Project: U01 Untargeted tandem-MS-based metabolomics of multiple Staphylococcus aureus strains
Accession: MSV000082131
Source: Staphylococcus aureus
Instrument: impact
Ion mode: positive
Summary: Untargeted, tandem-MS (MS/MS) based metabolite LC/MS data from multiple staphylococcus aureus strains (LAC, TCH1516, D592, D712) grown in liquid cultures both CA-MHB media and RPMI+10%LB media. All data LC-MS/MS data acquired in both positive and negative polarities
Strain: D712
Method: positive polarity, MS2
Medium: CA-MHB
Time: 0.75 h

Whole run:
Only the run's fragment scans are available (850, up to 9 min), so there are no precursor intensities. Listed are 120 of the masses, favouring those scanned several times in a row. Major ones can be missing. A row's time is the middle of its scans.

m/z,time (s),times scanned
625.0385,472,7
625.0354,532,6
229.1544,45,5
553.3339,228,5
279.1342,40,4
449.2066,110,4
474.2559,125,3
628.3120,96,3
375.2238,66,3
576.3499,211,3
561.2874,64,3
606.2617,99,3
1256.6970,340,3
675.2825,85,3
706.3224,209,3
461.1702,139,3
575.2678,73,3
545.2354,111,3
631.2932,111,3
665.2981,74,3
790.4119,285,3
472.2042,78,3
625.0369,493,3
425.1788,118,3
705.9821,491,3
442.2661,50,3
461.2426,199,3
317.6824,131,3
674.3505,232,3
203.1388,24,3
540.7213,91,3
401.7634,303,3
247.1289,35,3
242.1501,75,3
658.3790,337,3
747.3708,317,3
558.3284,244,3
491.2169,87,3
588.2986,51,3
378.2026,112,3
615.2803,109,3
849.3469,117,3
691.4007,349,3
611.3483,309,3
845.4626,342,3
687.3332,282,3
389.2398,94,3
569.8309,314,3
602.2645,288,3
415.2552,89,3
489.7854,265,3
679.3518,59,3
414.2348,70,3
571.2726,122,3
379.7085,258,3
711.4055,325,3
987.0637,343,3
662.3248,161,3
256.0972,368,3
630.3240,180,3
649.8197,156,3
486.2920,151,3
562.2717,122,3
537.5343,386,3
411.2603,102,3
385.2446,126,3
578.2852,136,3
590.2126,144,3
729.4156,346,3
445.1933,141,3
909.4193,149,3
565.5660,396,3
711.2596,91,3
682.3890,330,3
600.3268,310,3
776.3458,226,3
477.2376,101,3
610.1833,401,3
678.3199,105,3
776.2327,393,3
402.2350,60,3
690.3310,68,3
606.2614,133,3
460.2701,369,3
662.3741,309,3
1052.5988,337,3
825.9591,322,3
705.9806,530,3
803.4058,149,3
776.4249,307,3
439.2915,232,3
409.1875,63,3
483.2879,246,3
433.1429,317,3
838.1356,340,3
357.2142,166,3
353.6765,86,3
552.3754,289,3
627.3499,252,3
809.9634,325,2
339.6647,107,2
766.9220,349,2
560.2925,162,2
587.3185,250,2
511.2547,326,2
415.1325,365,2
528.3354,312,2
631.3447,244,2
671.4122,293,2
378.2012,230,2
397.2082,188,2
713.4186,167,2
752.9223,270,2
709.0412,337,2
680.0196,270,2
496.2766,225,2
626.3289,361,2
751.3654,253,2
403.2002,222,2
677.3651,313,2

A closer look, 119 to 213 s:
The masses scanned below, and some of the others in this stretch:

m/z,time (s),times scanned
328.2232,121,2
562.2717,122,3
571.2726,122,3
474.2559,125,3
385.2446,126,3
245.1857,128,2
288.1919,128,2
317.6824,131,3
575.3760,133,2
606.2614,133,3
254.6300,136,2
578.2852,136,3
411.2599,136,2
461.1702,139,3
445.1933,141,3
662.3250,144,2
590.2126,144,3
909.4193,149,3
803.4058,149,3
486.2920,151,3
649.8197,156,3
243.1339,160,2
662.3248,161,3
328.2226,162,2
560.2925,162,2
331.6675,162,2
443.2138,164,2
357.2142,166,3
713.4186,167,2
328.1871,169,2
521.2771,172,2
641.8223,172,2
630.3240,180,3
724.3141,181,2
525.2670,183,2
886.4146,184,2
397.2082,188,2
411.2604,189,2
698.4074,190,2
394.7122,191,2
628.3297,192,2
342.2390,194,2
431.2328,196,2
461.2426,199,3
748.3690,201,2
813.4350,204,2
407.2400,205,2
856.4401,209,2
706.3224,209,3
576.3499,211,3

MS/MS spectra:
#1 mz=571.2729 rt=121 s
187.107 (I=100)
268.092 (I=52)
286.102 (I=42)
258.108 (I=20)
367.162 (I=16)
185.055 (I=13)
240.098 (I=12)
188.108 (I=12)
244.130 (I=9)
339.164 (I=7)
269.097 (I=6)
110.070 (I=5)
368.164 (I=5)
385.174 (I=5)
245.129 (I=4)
Ion C24H39N6O10+, likely [M+H]+ of C24H38N6O10; structure open. (p = 0.80).
Assigned peaks: m/z 385.174 C21H25N2O5+; m/z 286.102 C11H16N3O6+; m/z 268.092 C11H14N3O5+; m/z 258.108 C10H16N3O5+; m/z 240.098 C10H14N3O4+; m/z 187.107 C8H15N2O3+; m/z 110.070 C5H8N3+

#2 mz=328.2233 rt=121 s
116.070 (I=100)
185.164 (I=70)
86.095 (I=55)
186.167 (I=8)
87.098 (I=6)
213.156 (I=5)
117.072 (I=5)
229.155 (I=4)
Ion C16H30N3O4+, likely [M+H]+ of C16H29N3O4; structure open. (p = 0.98). Likely class: Carboxylic acids and derivatives.
Ranked candidates for C16H29N3O4 [M+H]+: Ile-Val-Pro, CCC(C)C(N)C(=O)NC(C(=O)N1CCCC1C(=O)O)C(C)C, p=10%; Val-Ile-Pro, CCC(C)C(NC(=O)C(N)C(C)C)C(=O)N1CCCC1C(=O)O, p=8%; Leu-Val-Pro, CC(C)CC(N)C(=O)NC(C(=O)N1CCCC1C(=O)O)C(C)C, p=6%; Val-Leu-Pro, CC(C)CC(NC(=O)C(N)C(C)C)C(=O)N1CCCC1C(=O)O, p=4%; none of these, p=72%
Assigned peaks: m/z 229.155 C11H21N2O3+ (C5H9NO lost); m/z 185.164 C10H21N2O+; m/z 116.070 C5H10NO2+; m/z 86.095 C5H12N+

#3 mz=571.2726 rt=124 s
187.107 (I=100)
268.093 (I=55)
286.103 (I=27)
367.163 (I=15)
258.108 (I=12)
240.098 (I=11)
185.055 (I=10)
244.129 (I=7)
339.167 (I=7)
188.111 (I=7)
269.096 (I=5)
Ion C24H39N6O10+, likely [M+H]+ of C24H38N6O10; structure open. (p = 0.82).
Assigned peaks: m/z 367.163 C21H23N2O4+; m/z 339.167 C15H23N4O5+; m/z 286.103 C11H16N3O6+; m/z 258.108 C10H16N3O5+; m/z 244.129 C10H18N3O4+; m/z 187.107 C8H15N2O3+

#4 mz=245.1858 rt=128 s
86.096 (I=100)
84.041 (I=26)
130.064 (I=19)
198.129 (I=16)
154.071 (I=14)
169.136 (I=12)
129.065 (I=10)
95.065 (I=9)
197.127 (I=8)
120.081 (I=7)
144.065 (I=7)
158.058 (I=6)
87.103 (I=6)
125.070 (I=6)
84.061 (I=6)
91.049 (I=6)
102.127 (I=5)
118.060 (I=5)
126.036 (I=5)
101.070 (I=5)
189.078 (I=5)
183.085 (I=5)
Ion C12H25N2O3+, likely [M+H]+ of C12H24N2O3; structure open. (p = 0.87). Likely class: Carboxylic acids and derivatives.
Ranked candidates for C12H24N2O3 [M+H]+: Leucylleucine, CC(C)CC(N)C(=O)NC(CC(C)C)C(=O)O, p=13%; H-Leu-Ile-OH, CCC(C)C(NC(=O)C(N)CC(C)C)C(=O)O, p=4%; none of these, p=83%
Assigned peaks: m/z 197.127 C10H17N2O2+; m/z 144.065 C6H10NO3+; m/z 130.064 C9H8N+; m/z 129.065 C5H9N2O2+; m/z 125.070 C6H9N2O+; m/z 120.081 C8H10N+; m/z 102.127 C6H16N+; m/z 101.070 C4H9N2O+; m/z 91.049 C2H7N2O2+; m/z 86.096 C5H12N+

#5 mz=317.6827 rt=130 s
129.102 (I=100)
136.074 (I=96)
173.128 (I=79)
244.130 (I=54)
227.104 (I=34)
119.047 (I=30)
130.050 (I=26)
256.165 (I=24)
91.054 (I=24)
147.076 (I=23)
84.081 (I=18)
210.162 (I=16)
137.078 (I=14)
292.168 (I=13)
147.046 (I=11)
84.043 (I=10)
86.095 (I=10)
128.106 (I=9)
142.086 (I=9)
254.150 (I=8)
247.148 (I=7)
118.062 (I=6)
Small ions: 91.054 C7H7+, 86.095 C5H12N+, 84.081 C5H10N+. No formula scored well. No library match.

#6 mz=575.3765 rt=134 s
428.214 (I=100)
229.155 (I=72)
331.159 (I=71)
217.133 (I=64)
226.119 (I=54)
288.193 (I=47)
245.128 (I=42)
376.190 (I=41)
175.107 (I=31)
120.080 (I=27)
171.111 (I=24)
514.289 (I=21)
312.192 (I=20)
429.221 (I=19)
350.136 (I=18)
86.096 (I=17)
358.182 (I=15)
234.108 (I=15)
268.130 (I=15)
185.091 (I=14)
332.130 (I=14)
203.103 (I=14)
Best ion formula, uncertain: C26H51N6O8+. (p = 0.82).
Assigned peaks: m/z 429.221 C20H33N2O8+; m/z 358.182 C17H28NO7+; m/z 332.130 C14H22NO8+; m/z 331.159 C13H23N4O6+; m/z 288.193 C18H26NO2+; m/z 245.128 C14H17N2O2+; m/z 234.108 C8H16N3O5+; m/z 229.155 C11H21N2O3+; m/z 217.133 C13H17N2O+; m/z 185.091 C8H13N2O3+; m/z 175.107 C7H15N2O3+; m/z 171.111 C8H15N2O2+; m/z 120.080 C8H10N+; m/z 86.096 C5H12N+

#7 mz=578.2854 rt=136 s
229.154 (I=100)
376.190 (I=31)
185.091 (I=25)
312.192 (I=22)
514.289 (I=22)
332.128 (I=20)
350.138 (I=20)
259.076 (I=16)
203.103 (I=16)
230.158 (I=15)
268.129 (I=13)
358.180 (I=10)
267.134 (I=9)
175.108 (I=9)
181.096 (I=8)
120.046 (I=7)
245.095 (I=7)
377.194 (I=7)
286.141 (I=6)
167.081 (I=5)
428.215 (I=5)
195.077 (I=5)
Ion C24H44N5O9S+, likely [M+H]+ of C24H43N5O9S; structure open. (p = 0.87).
Assigned peaks: m/z 350.138 C13H24N3O6S+; m/z 332.128 C13H22N3O5S+; m/z 229.154 C11H21N2O3+; m/z 203.103 C8H15N2O4+; m/z 195.077 C9H11N2O3+; m/z 185.091 C8H13N2O3+; m/z 181.096 C9H13N2O2+; m/z 175.108 C7H15N2O3+; m/z 167.081 C8H11N2O2+; m/z 120.046 C4H10NOS+

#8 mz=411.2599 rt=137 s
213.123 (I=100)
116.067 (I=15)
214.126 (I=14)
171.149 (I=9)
[M+H]+ of C20H34N4O5; probably CC(C)C(N)C(=O)NC(C(=O)N1CCCC1C(=O)N1CCCC1C(=O)O)C(C)C or a near isomer. (p = 0.78). Likely class: Polypeptides.
Assigned peaks: m/z 213.123 C10H17N2O3+; m/z 171.149 C9H19N2O+

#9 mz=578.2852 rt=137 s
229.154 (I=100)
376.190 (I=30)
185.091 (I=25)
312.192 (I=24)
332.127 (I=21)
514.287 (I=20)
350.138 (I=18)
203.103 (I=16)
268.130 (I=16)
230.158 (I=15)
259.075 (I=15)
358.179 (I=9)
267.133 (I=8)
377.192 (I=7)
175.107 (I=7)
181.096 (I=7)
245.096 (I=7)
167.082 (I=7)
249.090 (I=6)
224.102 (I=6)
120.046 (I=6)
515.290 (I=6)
Ion C24H44N5O9S+, likely [M+H]+ of C24H43N5O9S; structure open. (p = 0.87).
Assigned peaks: m/z 350.138 C13H24N3O6S+; m/z 332.127 C13H22N3O5S+; m/z 267.133 C13H19N2O4+; m/z 229.154 C11H21N2O3+; m/z 224.102 C10H14N3O3+; m/z 203.103 C8H15N2O4+; m/z 185.091 C8H13N2O3+; m/z 181.096 C9H13N2O2+; m/z 175.107 C7H15N2O3+; m/z 167.082 C8H11N2O2+; m/z 120.046 C4H10NOS+

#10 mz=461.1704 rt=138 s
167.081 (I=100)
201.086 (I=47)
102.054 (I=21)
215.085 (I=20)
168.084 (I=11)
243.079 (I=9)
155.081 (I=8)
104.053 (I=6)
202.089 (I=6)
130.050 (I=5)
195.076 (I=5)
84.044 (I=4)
Best ion formula, uncertain: C18H29N4O8S+. (p = 0.85).
Assigned peaks: m/z 201.086 C8H13N2O4+; m/z 195.076 C9H11N2O3+; m/z 167.081 C8H11N2O2+; m/z 155.081 C7H11N2O2+; m/z 130.050 C5H8NO3+; m/z 104.053 C4H10NS+; m/z 102.054 C4H8NO2+; m/z 84.044 C4H6NO+

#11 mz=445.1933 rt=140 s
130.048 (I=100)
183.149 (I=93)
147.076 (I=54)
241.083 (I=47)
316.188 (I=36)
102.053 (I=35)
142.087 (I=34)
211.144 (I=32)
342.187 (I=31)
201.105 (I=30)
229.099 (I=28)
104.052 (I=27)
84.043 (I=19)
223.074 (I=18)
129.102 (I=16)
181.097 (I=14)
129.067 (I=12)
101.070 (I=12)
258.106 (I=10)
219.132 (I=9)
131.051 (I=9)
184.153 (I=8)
Small ions: 142.087 C7H12NO2+, 129.102 C6H13N2O+, 102.053 C4H8NO2+, 101.070 C4H9N2O+. No formula scored well. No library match.

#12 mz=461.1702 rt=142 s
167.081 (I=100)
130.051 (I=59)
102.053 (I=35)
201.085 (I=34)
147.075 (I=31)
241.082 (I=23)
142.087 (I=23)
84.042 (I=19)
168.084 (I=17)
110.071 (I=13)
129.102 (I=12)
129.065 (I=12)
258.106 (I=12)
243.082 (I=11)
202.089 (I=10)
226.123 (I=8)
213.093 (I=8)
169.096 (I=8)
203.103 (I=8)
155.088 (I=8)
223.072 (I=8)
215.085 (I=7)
Ion C18H29N4O8S+, likely [M+H]+ of C18H28N4O8S; structure open. This scan alone may not settle the call. (p = 0.81).
Ranked candidates for C18H28N4O8S [M+H]+: CSCCC(NC(=O)C1CCC(=O)N1)C(=O)NC(CCC(=O)O)C(=O)NC(C)C(=O)O (in silico), p=11%; none of these, p=89%
Assigned peaks: m/z 258.106 C10H16N3O5+; m/z 241.082 C10H13N2O5+; m/z 213.093 C11H17O2S+; m/z 203.103 C8H15N2O4+; m/z 201.085 C8H13N2O4+; m/z 169.096 C8H13N2O2+; m/z 167.081 C8H11N2O2+; m/z 155.088 C9H15S+; m/z 147.075 C5H11N2O3+; m/z 129.102 C6H13N2O+; m/z 129.065 C5H9N2O2+; m/z 110.071 C5H8N3+

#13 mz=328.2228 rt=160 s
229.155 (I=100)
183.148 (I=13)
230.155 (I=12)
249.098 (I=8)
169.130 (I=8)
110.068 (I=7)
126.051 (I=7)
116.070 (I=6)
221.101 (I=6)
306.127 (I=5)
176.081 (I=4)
Ion C16H30N3O4+, likely [M+H]+ of C16H29N3O4; structure open. This scan alone may not settle the call. (p = 0.77).
Ranked candidates for C16H29N3O4 [M+H]+: CCC(C)C(NC(=O)C1CCCN1C(=O)C(N)C(C)C)C(=O)O, p=24%; Diprotin B, CC(C)CC(NC(=O)C1CCCN1C(=O)C(N)C(C)C)C(=O)O, p=21%; none of these, p=55%
Assigned peaks: m/z 229.155 C11H21N2O3+ (C5H9NO lost); m/z 183.148 C10H19N2O+; m/z 176.081 C9H10N3O+; m/z 116.070 C5H10NO2+

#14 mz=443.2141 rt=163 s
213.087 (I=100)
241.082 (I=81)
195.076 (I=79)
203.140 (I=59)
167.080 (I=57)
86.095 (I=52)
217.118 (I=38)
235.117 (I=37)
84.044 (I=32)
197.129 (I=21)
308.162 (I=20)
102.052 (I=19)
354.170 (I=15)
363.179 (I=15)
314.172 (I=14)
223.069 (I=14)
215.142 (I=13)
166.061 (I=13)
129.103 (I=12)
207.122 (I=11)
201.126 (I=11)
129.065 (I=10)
Best ion formula, uncertain: C19H31N4O8+. (p = 0.80).
Assigned peaks: m/z 241.082 C10H13N2O5+; m/z 223.069 C10H11N2O4+; m/z 217.118 C9H17N2O4+; m/z 215.142 C15H19O+; m/z 213.087 C9H13N2O4+; m/z 203.140 C9H19N2O3+; m/z 201.126 C14H17O+; m/z 197.129 C10H17N2O2+; m/z 195.076 C9H11N2O3+; m/z 167.080 C8H11N2O2+; m/z 166.061 C7H8N3O2+; m/z 129.103 C6H13N2O+; m/z 129.065 C5H9N2O2+; m/z 86.095 C5H12N+; m/z 84.044 C4H6NO+

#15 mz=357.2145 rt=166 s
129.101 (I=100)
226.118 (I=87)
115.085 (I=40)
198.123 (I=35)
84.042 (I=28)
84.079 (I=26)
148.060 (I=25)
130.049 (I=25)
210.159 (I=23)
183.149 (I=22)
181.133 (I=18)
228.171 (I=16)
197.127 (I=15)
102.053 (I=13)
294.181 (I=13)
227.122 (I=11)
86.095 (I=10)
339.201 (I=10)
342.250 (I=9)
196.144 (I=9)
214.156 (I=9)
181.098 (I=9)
Ion C16H29N4O5+, likely [M+H]+ of C16H28N4O5; structure open. (p = 0.90).
Ranked candidates for C16H28N4O5 [M+H]+: Pro-Gln-Ile, CCC(C)C(NC(=O)C(CCC(N)=O)NC(=O)C1CCCN1)C(=O)O, p=16%; none of these, p=84%
Assigned peaks: m/z 339.201 C16H27N4O4+ (H2O lost); m/z 294.181 C15H24N3O3+ (CH5NO2 lost); m/z 228.171 C11H22N3O2+; m/z 226.118 C10H16N3O3+; m/z 210.159 C11H20N3O+; m/z 198.123 C9H16N3O2+; m/z 197.127 C10H17N2O2+; m/z 196.144 C10H18N3O+; m/z 183.149 C10H19N2O+; m/z 181.133 C10H17N2O+; m/z 181.098 C9H13N2O2+; m/z 148.060 C5H10NO4+; m/z 130.049 C5H8NO3+; m/z 129.101 C6H13N2O+; m/z 115.085 C5H11N2O+; m/z 86.095 C5H12N+

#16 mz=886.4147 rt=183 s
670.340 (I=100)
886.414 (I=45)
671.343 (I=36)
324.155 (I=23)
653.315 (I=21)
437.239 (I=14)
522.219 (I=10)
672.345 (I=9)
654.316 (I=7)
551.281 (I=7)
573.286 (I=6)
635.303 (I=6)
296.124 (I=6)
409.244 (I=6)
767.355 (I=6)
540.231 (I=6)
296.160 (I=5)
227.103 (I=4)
Ion C37H60N9O16+, likely [M+H]+ of C37H59N9O16; structure open. (p = 0.80).
Assigned peaks: m/z 886.414 C37H60N9O16+ precursor; m/z 767.355 C33H51N8O13+

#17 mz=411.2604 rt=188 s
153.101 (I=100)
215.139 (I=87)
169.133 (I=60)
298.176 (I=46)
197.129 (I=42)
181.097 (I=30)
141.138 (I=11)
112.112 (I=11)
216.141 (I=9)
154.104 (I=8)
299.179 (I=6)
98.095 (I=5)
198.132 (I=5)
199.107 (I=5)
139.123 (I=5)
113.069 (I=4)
Ion C20H35N4O5+, likely [M+H]+ of C20H34N4O5; structure open. (p = 0.87).
Assigned peaks: m/z 298.176 C14H24N3O4+; m/z 215.139 C10H19N2O3+; m/z 199.107 C9H15N2O3+; m/z 197.129 C10H17N2O2+; m/z 181.097 C9H13N2O2+; m/z 169.133 C9H17N2O+; m/z 153.101 C8H13N2O+; m/z 141.138 C8H17N2+; m/z 139.123 C8H15N2+; m/z 113.069 C5H9N2O+; m/z 112.112 C7H14N+; m/z 98.095 C6H12N+

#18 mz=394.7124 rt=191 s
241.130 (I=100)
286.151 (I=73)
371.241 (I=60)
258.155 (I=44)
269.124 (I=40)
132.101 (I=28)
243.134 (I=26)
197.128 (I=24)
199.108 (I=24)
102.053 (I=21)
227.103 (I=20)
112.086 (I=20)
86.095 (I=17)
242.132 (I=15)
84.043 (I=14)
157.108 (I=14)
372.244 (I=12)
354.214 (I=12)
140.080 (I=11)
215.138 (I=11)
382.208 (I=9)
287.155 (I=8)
Small ions: 102.053 C4H8NO2+, 86.095 C5H12N+. No formula scored well. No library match.

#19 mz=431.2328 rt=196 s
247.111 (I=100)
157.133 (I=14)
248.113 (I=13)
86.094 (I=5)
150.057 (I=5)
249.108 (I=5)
[M+H]+ of C19H34N4O5S; a weak lead is CCC(C)C(NC(=O)C(C)N)C(=O)N1CCCC1C(=O)NC(CCSC)C(=O)O or something close to it. (p = 0.51). Likely class: Polypeptides.
Ranked candidates for C19H34N4O5S [M+H]+: CCC(C)C(NC(=O)C(C)N)C(=O)N1CCCC1C(=O)NC(CCSC)C(=O)O, p=35%; CSCCC(NC(=O)C1CCCN1C(=O)C(CC(C)C)NC(=O)C(C)N)C(=O)O, p=18%; none of these, p=47%
Assigned peaks: m/z 247.111 C10H19N2O3S+; m/z 157.133 C8H17N2O+; m/z 150.057 C5H12NO2S+

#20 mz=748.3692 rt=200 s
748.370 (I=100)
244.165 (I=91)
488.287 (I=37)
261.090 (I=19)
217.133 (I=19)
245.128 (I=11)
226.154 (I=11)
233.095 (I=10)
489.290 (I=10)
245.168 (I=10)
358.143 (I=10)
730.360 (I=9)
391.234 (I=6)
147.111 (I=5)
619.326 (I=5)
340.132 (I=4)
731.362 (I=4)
[M+H]+ of C35H53N7O9S; probably CSCCC(NC(=O)C(N)CCC(=O)O)C(=O)N1CCCC1C(=O)NC(Cc1ccccc1)C(=O)N1CCCC1C(=O)NC(CCCCN)C(=O)O or a near isomer. (p = 0.76). Likely class: Polypeptides.
Assigned peaks: m/z 748.370 C35H54N7O9S+ precursor; m/z 730.360 C35H52N7O8S+ (H2O lost); m/z 245.128 C14H17N2O2+; m/z 244.165 C11H22N3O3+; m/z 226.154 C11H20N3O2+; m/z 217.133 C13H17N2O+; m/z 147.111 C6H15N2O2+

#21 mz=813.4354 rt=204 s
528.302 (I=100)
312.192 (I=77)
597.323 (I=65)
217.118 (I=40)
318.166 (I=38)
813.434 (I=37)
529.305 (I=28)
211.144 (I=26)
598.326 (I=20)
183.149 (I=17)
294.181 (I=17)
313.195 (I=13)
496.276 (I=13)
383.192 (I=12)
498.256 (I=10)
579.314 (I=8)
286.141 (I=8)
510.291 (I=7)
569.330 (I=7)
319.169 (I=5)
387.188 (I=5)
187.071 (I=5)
Ion C36H61N8O13+, likely [M+H]+ of C36H60N8O13; structure open. (p = 0.81).
Assigned peaks: m/z 813.434 C36H61N8O13+ precursor; m/z 211.144 C11H19N2O2+; m/z 183.149 C10H19N2O+

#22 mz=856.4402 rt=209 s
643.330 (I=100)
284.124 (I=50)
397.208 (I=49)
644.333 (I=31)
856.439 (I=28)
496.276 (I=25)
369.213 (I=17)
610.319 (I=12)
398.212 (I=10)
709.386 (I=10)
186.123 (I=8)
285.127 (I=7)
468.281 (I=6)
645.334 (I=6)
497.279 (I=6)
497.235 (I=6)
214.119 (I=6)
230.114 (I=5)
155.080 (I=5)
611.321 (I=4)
Ion C37H62N9O14+, likely [M+H]+ of C37H61N9O14; structure open. (p = 0.85). Likely class: Carboxylic acids and derivatives.
Ranked candidates for C37H61N9O14 [M+H]+: CCC(C)C(NC(=O)C(CCC(=O)O)NC(=O)CNC(=O)C1CCCN1C(=O)C(NC(=O)C(N)CC(N)=O)C(C)C)C(=O)NC(C(=O)NC(CCC(=O)O)C(=O)O)C(C)C (in silico), p=7%; CC(C)CC(NC(=O)C(CCC(=O)O)NC(=O)CNC(=O)C1CCCN1C(=O)C(NC(=O)C(N)CC(N)=O)C(C)C)C(=O)NC(C(=O)NC(CCC(=O)O)C(=O)O)C(C)C (in silico), p=4%; none of these, p=89%
Assigned peaks: m/z 856.439 C37H62N9O14+ precursor; m/z 186.123 C8H16N3O2+; m/z 155.080 C7H11N2O2+

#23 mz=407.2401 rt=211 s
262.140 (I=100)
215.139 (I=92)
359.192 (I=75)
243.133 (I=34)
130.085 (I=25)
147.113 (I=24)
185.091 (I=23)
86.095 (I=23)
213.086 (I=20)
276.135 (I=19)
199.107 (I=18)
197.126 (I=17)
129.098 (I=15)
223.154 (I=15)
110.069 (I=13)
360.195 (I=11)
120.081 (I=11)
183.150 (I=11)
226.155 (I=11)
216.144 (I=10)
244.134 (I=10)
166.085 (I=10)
Small ions: 120.081 C8H10N+, 86.095 C5H12N+. No formula scored well. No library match.

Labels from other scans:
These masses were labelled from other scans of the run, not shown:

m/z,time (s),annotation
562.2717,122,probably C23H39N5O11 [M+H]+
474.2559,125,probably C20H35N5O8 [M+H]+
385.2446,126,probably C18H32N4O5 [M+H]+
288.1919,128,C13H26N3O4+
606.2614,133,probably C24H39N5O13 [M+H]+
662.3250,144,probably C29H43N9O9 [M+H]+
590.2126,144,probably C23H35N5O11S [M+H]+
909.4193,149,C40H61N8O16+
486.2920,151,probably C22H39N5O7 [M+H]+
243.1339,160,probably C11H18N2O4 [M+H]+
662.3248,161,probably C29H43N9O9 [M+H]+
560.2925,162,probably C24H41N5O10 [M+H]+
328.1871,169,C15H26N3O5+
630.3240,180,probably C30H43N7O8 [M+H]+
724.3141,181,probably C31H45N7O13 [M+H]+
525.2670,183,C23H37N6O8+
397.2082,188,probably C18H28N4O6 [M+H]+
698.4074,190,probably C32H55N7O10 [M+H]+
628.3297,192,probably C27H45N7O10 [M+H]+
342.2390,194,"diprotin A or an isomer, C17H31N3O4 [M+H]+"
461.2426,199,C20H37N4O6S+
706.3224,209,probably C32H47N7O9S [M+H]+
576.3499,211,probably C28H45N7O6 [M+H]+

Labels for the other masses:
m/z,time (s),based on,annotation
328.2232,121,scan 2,probably C16H29N3O4 [M+H]+
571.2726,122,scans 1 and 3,probably C24H38N6O10 [M+H]+
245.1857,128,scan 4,probably C12H24N2O3 [M+H]+
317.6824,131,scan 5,unknown
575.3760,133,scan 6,tentatively C26H51N6O8+
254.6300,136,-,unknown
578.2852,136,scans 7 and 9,probably C24H43N5O9S [M+H]+
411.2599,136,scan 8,"likely CC(C)C(N)C(=O)NC(C(=O)N1CCCC1C(=O)N1CCCC1C(=O)O)C(C)C or an isomer, C20H34N4O5 [M+H]+"
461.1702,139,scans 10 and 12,probably C18H28N4O8S [M+H]+
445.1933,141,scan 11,unknown
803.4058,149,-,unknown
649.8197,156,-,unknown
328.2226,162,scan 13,probably C16H29N3O4 [M+H]+
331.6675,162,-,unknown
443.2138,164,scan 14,tentatively C19H31N4O8+
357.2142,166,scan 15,probably C16H28N4O5 [M+H]+
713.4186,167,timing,probably [2M+H]+ of the molecule that gives 357.2142 (C16H28N4O5)
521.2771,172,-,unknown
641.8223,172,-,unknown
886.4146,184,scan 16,probably C37H59N9O16 [M+H]+
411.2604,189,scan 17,probably C20H34N4O5 [M+H]+
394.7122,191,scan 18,unknown
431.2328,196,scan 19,"tentatively CCC(C)C(NC(=O)C(C)N)C(=O)N1CCCC1C(=O)NC(CCSC)C(=O)O or an isomer, C19H34N4O5S [M+H]+"
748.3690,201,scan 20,"likely CSCCC(NC(=O)C(N)CCC(=O)O)C(=O)N1CCCC1C(=O)NC(Cc1ccccc1)C(=O)N1CCCC1C(=O)NC(CCCCN)C(=O)O or an isomer, C35H53N7O9S [M+H]+"
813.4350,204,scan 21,probably C36H60N8O13 [M+H]+
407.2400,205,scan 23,unknown
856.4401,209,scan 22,probably C37H61N9O14 [M+H]+

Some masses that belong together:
- At 166 s, 2 masses probably come from one molecule, C16H28N4O5: 357.2142 [M+H]+ and 713.4186 [2M+H]+.